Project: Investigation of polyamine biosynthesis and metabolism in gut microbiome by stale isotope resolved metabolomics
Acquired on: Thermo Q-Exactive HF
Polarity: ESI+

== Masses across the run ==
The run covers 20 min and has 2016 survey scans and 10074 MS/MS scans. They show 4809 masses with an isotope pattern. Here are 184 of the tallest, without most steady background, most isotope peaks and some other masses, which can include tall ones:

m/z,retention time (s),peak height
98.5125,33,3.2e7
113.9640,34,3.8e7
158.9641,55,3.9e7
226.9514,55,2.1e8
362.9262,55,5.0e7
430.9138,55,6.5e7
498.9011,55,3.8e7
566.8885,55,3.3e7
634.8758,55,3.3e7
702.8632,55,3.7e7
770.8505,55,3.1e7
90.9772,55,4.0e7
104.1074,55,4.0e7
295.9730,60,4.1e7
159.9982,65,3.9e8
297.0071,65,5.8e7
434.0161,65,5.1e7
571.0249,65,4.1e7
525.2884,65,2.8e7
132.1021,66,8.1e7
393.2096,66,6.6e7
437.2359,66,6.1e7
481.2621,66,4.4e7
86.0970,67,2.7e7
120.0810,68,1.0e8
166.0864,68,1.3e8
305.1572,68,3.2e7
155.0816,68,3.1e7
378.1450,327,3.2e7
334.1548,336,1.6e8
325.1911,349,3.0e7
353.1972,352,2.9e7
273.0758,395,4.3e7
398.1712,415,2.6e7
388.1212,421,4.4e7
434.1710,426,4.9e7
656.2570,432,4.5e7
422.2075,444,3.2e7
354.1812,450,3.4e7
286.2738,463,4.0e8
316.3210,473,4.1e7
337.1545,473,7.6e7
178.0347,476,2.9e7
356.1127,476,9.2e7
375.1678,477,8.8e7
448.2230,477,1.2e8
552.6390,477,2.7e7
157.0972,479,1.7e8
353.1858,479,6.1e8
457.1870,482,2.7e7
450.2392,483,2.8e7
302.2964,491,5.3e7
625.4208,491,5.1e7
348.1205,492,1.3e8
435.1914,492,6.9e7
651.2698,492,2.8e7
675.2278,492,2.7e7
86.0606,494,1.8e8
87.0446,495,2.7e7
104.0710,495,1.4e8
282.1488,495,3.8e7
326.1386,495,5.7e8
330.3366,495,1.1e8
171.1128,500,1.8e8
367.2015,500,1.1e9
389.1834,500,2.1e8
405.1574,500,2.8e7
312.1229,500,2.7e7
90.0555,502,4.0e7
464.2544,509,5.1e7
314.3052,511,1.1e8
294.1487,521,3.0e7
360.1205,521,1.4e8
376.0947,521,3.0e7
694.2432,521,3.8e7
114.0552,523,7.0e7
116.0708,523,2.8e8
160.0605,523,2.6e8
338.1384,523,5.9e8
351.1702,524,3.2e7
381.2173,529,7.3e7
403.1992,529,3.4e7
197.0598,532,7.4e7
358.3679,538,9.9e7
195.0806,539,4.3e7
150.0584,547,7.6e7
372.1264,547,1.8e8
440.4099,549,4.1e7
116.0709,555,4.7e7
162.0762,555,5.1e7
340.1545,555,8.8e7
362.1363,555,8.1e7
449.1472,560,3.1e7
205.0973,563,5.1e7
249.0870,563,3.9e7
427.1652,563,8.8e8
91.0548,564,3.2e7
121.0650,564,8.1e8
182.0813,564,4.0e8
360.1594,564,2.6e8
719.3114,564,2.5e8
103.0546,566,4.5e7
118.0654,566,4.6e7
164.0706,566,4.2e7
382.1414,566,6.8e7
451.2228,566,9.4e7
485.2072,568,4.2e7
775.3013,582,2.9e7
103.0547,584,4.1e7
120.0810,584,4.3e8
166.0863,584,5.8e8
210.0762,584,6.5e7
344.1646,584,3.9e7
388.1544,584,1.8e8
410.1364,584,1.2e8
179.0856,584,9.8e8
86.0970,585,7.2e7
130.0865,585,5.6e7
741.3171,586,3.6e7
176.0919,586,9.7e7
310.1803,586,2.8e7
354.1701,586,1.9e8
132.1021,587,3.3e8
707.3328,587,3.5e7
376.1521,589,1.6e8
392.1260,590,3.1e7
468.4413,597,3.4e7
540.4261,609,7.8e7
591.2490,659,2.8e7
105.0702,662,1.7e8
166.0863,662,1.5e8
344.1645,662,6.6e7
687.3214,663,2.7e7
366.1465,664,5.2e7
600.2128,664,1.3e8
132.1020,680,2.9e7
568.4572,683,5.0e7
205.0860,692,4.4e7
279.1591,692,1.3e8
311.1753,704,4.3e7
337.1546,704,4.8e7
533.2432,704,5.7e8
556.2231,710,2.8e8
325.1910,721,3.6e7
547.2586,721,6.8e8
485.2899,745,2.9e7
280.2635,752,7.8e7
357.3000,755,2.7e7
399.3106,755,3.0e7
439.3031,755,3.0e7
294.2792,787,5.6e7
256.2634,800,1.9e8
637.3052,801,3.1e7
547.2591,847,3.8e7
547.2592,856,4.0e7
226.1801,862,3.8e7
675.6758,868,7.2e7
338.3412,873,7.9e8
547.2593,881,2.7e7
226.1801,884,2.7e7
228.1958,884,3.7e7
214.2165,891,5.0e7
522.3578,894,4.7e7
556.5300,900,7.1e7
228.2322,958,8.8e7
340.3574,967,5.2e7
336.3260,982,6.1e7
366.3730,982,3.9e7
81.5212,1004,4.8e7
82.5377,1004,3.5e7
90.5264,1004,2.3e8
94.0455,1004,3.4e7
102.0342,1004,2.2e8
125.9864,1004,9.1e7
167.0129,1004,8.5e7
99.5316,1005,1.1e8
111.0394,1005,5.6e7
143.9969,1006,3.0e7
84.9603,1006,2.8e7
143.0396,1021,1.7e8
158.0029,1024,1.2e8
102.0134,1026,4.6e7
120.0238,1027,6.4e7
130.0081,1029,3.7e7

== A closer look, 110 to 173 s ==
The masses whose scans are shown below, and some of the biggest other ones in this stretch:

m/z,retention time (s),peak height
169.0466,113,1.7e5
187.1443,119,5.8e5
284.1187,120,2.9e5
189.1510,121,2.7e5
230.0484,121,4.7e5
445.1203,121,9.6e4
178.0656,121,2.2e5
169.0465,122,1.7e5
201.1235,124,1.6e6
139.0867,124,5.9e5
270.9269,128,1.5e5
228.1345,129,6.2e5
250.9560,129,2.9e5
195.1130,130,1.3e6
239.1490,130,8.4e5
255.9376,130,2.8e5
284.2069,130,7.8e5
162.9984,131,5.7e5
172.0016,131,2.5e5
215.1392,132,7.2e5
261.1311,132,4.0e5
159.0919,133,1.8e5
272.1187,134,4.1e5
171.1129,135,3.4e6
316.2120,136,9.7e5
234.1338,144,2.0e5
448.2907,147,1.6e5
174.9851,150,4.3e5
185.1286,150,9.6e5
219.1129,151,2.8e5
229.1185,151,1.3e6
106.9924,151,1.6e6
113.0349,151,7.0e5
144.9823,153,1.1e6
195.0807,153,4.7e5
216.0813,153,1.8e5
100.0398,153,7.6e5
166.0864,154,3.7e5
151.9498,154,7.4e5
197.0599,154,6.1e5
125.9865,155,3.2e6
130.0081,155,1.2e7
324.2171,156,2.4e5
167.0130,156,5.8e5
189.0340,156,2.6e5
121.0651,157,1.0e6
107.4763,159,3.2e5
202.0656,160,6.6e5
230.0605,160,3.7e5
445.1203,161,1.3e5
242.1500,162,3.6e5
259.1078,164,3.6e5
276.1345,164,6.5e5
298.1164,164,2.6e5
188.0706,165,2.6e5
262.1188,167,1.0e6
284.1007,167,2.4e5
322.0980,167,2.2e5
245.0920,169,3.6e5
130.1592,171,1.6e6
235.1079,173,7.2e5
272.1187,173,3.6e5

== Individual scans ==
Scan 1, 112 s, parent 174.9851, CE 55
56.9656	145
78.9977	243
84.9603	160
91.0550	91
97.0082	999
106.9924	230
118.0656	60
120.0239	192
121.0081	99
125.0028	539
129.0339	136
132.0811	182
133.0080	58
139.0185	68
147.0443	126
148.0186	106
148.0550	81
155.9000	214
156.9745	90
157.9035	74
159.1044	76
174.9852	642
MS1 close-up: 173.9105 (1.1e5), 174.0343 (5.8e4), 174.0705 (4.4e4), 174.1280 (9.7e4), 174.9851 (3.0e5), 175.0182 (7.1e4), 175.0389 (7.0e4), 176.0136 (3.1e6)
Unknown.

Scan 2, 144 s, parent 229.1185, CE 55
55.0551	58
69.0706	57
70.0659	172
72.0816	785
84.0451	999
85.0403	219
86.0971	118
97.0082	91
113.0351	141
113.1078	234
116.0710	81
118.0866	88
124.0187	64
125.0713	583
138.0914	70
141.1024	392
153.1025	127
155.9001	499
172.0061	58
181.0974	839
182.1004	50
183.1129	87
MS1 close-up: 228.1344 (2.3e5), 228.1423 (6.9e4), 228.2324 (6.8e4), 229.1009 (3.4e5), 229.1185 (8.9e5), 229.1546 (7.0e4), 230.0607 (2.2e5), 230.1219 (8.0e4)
C10H17N2O4+; most likely C10H16N2O4 as [M+H]+. No structure assigned. Confidence 0.97. Class: Carboxylic acids and derivatives.
Assigned peaks:
55.0551 C4H7+ (loss of C6H10N2O4)
69.0706 C5H9+ (loss of C5H8N2O4)
70.0659 C4H8N+ (loss of C6H9NO4)
72.0816 C4H10N+ (loss of C6H7NO4)
84.0451 C4H6NO+ (loss of C6H11NO3)
85.0403 C3H5N2O+ (loss of C7H12O3)
86.0971 C5H12N+ (loss of C5H5NO4)
113.0351 C4H5N2O2+ (loss of C6H12O2)
113.1078 C6H13N2+ (loss of C4H4O4)
116.0710 C5H10NO2+ (loss of C5H7NO2)
118.0866 C5H12NO2+ (loss of C5H5NO2)
125.0713 C6H9N2O+ (loss of C4H8O3)
138.0914 C8H12NO+ (loss of C2H5NO3)
141.1024 C7H13N2O+ (loss of C3H4O3)
153.1025 C8H13N2O+ (loss of C2H4O3)
181.0974 C9H13N2O2+ (loss of CH4O2)
183.1129 C9H15N2O2+ (loss of CH2O2)

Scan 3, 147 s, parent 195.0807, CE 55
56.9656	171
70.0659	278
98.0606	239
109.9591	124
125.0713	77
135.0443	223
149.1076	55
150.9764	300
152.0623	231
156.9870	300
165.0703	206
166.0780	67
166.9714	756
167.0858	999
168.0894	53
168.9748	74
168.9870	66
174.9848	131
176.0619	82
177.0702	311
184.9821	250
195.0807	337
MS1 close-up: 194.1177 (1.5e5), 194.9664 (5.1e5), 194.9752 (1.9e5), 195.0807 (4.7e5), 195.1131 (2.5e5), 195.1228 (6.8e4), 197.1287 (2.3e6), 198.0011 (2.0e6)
Precursor loses H2O to 177.0702, CO to 167.0858. Low-mass fragments fit 70.0659 C4H8N+. Often a marker: 70.0659 (proline immonium); isomers are possible. The spectrum may be mixed.

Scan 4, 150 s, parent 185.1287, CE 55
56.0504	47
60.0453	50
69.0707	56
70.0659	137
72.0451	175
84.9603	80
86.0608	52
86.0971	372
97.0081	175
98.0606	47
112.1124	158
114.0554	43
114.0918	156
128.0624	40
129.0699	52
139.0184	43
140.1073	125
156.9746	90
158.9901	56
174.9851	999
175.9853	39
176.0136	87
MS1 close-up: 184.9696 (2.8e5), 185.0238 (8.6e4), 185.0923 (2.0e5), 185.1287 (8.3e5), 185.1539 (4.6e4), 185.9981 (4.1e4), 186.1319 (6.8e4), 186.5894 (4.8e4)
Ion formula C9H17N2O2+; adduct and structure open.

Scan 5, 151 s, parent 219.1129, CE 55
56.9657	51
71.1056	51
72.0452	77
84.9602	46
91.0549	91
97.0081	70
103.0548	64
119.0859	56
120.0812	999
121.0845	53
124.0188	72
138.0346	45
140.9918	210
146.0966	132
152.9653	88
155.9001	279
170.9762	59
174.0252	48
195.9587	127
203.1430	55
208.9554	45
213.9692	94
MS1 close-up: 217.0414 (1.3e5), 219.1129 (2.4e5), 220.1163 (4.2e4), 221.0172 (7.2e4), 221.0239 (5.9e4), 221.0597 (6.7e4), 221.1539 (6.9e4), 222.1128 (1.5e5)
C12H15N2O2+; most likely C12H14N2O2 as [M+H]+. No structure assigned. Confidence 0.83. Class: Carboxylic acids and derivatives.
Assigned peaks:
72.0452 C3H6NO+ (loss of C9H9NO)
91.0549 C7H7+ (loss of C5H8N2O2)
103.0548 C8H7+ (loss of C4H8N2O2)
119.0859 C9H11+ (loss of C3H4N2O2)
120.0812 C8H10N+ (loss of C4H5NO2)
146.0966 C10H12N+ (loss of C2H3NO2)
Candidates for C12H14N2O2 [M+H]+, with the chance of each:
34% Cyclo(L-Phe-Ala), CC1NC(=O)C(Cc2ccccc2)NC1=O
66% not listed

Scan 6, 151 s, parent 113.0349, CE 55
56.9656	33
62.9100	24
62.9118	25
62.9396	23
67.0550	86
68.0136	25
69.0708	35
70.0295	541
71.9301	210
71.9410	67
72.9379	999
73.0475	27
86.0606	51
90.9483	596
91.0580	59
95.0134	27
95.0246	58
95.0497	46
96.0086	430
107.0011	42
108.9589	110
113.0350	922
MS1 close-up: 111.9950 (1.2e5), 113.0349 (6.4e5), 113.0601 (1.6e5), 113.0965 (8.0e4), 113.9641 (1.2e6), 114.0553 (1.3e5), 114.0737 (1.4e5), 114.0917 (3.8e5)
[M+H]+ of C4H4N2O2, probably Uracil, O=c1cc[nH]c(=O)[nH]1. Some main peaks are unassigned, so the spectrum may be mixed.

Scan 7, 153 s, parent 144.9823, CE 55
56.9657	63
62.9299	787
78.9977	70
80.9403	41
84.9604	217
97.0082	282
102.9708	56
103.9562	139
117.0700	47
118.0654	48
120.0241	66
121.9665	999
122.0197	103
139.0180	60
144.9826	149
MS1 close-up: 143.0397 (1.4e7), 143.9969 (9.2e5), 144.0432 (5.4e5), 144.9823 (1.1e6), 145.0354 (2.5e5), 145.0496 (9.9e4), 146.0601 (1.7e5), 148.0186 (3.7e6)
Reads as inorganic or metal-containing ion. Confidence 0.80.

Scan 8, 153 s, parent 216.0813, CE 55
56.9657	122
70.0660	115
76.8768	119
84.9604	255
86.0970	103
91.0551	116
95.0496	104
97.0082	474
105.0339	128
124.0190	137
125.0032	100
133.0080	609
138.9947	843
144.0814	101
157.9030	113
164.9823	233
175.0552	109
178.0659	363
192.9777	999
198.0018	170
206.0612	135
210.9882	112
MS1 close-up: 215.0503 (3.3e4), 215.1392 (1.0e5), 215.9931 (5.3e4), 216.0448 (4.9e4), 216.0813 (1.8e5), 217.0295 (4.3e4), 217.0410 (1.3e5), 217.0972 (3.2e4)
Reads as calcium adduct ion (CaC10H14N3+). Confidence 0.57.

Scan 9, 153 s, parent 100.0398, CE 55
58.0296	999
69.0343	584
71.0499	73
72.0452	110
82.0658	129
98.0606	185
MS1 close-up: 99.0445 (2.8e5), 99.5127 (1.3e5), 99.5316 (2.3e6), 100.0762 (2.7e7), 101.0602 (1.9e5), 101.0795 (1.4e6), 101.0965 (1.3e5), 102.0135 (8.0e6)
Ion formula probably C4H6NO2+. Confidence 0.63. The spectrum may be mixed.
Assigned peaks:
58.0296 C2H4NO+ (loss of C2H2O)
72.0452 C3H6NO+ (loss of CO)

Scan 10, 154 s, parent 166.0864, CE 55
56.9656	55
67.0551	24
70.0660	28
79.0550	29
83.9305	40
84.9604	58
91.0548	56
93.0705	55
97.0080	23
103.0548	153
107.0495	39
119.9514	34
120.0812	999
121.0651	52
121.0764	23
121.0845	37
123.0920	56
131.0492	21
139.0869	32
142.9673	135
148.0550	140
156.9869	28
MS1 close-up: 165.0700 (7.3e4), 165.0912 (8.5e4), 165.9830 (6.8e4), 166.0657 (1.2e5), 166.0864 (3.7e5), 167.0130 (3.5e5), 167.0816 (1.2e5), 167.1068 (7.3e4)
[M+H]+ of C9H11NO2, probably Phenylalanine, NC(Cc1ccccc1)C(=O)O. Confidence 0.84. Class: Carboxylic acids and derivatives.
Assigned peaks:
91.0548 C7H7+ benzyl/tropylium
93.0705 C7H9+ from *Cc1ccccc1
103.0548 C8H7+ (loss of CH5NO2)
120.0812 C8H10N+ phenylalanine immonium
121.0651 C8H9O+ (loss of CH3NO)
Candidates for C9H11NO2 [M+H]+, with the chance of each:
84% Phenylalanine, NC(Cc1ccccc1)C(=O)O
16% not listed

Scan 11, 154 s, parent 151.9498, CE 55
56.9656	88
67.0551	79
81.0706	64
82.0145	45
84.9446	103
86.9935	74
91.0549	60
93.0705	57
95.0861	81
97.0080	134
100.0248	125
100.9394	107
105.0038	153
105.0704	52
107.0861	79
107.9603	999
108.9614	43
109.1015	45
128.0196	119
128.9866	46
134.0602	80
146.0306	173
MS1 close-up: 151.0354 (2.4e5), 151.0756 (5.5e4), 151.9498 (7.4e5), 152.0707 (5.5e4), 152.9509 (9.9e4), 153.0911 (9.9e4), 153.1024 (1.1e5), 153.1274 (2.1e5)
Precursor loses CO2 to 107.9603.

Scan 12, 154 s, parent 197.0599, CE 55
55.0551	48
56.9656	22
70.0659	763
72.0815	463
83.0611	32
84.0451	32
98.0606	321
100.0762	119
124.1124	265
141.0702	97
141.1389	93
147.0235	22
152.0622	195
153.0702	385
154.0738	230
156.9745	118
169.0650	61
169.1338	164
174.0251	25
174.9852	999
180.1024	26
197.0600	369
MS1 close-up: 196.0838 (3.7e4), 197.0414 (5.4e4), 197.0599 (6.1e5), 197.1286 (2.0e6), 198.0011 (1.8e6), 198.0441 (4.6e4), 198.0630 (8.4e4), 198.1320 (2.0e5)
Precursor loses CO2 to 153.0702. Low-mass fragments fit 141.0702 C11H9+, 100.0762 C5H10NO+, 72.0815 C4H10N+, 70.0659 C4H8N+. Often a marker: 70.0659 (proline immonium); isomers are possible. The spectrum may be mixed.

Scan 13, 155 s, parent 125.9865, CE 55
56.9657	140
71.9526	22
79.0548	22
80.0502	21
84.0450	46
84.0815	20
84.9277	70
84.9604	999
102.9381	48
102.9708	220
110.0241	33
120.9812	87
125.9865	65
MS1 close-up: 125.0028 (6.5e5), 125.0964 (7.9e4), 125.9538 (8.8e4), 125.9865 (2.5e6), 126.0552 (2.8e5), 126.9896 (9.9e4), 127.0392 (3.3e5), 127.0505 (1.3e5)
Reads as calcium adduct ion (CaC3H4NO2+). Confidence 0.65.

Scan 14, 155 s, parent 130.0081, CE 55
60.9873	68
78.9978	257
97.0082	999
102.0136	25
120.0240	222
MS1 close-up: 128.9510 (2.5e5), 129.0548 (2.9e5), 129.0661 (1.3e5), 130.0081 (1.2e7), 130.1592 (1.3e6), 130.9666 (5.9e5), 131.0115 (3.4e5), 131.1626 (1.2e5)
Reads as aluminium adduct ion (AlC3H5NO3+). Confidence 0.52.

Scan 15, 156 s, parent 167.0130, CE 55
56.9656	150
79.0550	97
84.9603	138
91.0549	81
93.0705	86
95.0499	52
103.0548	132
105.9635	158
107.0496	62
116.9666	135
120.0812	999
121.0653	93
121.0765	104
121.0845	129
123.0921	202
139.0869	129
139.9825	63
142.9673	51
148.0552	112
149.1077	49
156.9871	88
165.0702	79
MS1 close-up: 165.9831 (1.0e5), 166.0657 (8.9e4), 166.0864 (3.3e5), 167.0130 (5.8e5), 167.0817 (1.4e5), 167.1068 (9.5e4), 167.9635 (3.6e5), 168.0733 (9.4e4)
Unassigned.

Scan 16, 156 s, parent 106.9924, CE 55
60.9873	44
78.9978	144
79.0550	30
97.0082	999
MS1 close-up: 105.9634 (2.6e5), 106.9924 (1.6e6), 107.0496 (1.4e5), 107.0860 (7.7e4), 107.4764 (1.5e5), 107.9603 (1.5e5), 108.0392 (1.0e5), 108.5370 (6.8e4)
Reads as aluminium adduct ion (AlCH4O4+). Confidence 0.80.

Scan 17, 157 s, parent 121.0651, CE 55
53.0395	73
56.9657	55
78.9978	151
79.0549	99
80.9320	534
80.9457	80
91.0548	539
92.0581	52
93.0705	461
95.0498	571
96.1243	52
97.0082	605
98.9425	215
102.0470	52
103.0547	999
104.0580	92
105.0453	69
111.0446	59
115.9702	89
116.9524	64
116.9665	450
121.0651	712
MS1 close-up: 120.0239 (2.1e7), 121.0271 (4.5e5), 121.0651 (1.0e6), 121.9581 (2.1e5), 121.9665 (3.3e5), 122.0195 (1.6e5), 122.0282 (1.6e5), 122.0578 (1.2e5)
Ion formula C8H9O+; adduct and structure open. Confidence 0.97. Class: Benzene and substituted derivatives.
Assigned peaks:
53.0395 C4H5+ (loss of C4H4O)
79.0549 C6H7+ (loss of C2H2O)
91.0548 C7H7+ (loss of CH2O)
93.0705 C7H9+ (loss of CO)
95.0498 C6H7O+ (loss of C2H2)
103.0547 C8H7+ (loss of H2O)
121.0651 C8H9O+ precursor

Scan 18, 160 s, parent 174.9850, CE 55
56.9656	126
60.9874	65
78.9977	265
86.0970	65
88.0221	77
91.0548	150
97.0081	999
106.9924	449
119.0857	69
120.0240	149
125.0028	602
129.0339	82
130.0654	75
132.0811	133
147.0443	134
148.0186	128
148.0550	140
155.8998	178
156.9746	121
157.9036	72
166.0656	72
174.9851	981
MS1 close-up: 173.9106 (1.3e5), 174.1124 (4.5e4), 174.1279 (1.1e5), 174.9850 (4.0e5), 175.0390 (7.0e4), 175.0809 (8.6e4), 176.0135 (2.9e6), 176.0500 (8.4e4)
Precursor loses H2O to 156.9746.

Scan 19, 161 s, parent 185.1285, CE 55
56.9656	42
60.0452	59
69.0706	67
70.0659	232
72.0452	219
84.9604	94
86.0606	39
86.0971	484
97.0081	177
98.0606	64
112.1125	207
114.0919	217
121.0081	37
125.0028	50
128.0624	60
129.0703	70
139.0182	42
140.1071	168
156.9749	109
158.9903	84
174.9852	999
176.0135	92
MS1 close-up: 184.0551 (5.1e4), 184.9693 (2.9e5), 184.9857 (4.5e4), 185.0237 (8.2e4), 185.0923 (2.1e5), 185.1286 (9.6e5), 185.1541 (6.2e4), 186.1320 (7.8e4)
Ion formula C9H17N2O2+; adduct and structure open. Confidence 0.98. Class: Carboxylic acids and derivatives.
Assigned peaks:
60.0452 C2H6NO+ (loss of C7H11NO)
69.0706 C5H9+ (loss of C4H8N2O2)
70.0659 C4H8N+ (loss of C5H9NO2)
72.0452 C3H6NO+ (loss of C6H11NO)
86.0971 C5H12N+ (loss of C4H5NO2)
98.0606 C5H8NO+ (loss of C4H9NO)
112.1125 C7H14N+ (loss of C2H3NO2)
114.0919 C6H12NO+ (loss of C3H5NO)
140.1071 C8H14NO+ (loss of CH3NO)
Candidates for C9H16N2O2 [M+H]+, with the chance of each:
18% 3-methyl-6-(2-methylpropyl)piperazine-2,5-dione, CC(C)CC1NC(=O)C(C)NC1=O
82% not listed

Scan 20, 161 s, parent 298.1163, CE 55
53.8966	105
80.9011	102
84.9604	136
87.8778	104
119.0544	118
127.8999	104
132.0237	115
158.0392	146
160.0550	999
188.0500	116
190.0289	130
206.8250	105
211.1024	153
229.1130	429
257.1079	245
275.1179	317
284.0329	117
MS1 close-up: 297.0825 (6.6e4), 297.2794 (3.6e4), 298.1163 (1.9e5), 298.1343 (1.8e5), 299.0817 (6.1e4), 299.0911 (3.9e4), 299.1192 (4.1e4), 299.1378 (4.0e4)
Ion formula C14H17N3NaO3+; adduct and structure open. This ion alone may not settle the call. Some main peaks are unassigned, so the spectrum may be mixed.

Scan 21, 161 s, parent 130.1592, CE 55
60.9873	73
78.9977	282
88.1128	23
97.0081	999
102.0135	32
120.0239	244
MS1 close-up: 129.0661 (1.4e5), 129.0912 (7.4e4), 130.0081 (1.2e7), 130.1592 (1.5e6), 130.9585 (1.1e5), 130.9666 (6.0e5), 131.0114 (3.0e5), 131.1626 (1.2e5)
Ion formula probably C8H20N+. Some main peaks are unassigned, so the spectrum may be mixed. The spectrum may be mixed.

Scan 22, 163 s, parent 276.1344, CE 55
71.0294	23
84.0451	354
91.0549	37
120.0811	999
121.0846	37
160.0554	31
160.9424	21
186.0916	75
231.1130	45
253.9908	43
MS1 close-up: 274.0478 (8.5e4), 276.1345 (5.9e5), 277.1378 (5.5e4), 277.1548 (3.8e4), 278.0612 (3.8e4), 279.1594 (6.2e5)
Tentatively Cyclo(S-Phe-S-Gln), NC(=O)CCC1NC(=O)C(Cc2ccccc2)NC1=O or a related isomer (C14H17N3O3, [M+H]+). Confidence 0.64. Class: Carboxylic acids and derivatives.
Assigned peaks:
84.0451 C4H6NO+ (loss of C10H12N2O2)
120.0811 C8H10N+ (loss of C6H8N2O3)
186.0916 C12H12NO+ (loss of C2H6N2O2)
231.1130 C13H15N2O2+ (loss of CH3NO)

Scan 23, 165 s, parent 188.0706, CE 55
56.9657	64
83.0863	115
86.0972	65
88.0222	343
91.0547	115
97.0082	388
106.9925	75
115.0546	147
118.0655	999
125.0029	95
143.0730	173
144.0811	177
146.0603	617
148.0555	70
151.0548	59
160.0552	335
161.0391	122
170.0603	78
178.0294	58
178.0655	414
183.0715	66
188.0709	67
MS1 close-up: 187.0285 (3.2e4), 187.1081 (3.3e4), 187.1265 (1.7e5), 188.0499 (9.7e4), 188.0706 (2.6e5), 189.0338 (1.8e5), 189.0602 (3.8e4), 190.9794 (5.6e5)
Ion formula C11H10NO2+; adduct and structure open. Confidence 1.00.
Assigned peaks:
91.0547 C7H7+ (loss of C4H3NO2)
115.0546 C9H7+ (loss of C2H3NO2)
118.0655 C8H8N+ (loss of C3H2O2)
143.0730 C10H9N+•
144.0811 C10H10N+ (loss of CO2)
146.0603 C9H8NO+ (loss of C2H2O)
170.0603 C11H8NO+ (loss of H2O)
188.0709 C11H10NO2+ precursor

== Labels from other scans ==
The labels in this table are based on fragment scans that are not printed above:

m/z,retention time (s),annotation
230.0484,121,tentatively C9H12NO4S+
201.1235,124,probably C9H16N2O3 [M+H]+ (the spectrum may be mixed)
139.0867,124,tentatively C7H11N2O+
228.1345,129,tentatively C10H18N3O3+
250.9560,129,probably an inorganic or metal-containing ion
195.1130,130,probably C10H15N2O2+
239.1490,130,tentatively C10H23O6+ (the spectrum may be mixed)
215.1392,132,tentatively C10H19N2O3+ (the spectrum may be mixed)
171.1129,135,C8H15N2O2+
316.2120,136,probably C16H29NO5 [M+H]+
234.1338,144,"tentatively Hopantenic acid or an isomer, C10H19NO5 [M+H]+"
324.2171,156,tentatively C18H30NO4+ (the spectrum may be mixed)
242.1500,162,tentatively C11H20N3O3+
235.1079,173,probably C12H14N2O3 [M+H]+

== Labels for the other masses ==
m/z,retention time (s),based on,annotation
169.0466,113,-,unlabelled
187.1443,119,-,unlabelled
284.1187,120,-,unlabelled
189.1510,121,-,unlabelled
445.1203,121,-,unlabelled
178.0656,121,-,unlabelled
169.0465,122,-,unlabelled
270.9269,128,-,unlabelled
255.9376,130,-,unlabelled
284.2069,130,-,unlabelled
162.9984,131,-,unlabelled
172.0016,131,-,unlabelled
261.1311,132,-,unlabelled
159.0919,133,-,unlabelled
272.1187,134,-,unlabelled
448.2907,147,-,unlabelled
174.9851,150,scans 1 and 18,unlabelled
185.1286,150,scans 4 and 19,probably C9H17N2O2+
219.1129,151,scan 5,probably C12H14N2O2 [M+H]+
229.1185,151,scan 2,probably C10H16N2O4 [M+H]+
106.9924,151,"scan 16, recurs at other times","probably an aluminium adduct ion (perhaps background, or a peak's tail)"
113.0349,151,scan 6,"likely Uracil, C4H4N2O2 [M+H]+ (the spectrum may be mixed)"
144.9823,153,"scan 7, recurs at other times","probably an inorganic or metal-containing ion (perhaps background, or a peak's tail)"
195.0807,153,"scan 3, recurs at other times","unlabelled (perhaps background, or a peak's tail)"
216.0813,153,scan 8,probably a calcium adduct ion
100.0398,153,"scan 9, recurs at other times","tentatively C4H6NO2+ (the spectrum may be mixed) (perhaps background, or a peak's tail)"
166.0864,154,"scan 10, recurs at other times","likely Phenylalanine, C9H11NO2 [M+H]+ (perhaps background, or a peak's tail)"
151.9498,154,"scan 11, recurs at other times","unlabelled (perhaps background, or a peak's tail)"
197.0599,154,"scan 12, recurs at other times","unlabelled (perhaps background, or a peak's tail)"
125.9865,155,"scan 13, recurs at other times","probably a calcium adduct ion (perhaps background, or a peak's tail)"
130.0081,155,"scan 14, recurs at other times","probably an aluminium adduct ion (perhaps background, or a peak's tail)"
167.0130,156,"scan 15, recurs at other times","unlabelled (perhaps background, or a peak's tail)"
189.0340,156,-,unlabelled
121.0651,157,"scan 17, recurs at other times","C8H9O+ (perhaps background, or a peak's tail)"
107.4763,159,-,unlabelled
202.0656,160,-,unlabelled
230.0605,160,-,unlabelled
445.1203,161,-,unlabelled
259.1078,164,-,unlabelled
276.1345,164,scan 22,"tentatively Cyclo(S-Phe-S-Gln) or an isomer, C14H17N3O3 [M+H]+"
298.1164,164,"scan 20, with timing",probably [M+Na]+ of the molecule that gives 276.1345 (tentatively Cyclo(S-Phe-S-Gln) or an isomer)
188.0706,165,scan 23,C11H10NO2+
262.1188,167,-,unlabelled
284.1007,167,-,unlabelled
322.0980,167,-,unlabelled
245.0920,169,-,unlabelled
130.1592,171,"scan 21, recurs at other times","tentatively C8H20N+ (the spectrum may be mixed) (perhaps background, or a peak's tail)"
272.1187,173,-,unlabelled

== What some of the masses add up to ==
- At 164 s, 2 masses probably come from one molecule, tentatively Cyclo(S-Phe-S-Gln) or an isomer (C14H17N3O3): 276.1345 [M+H]+ and 298.1164 [M+Na]+.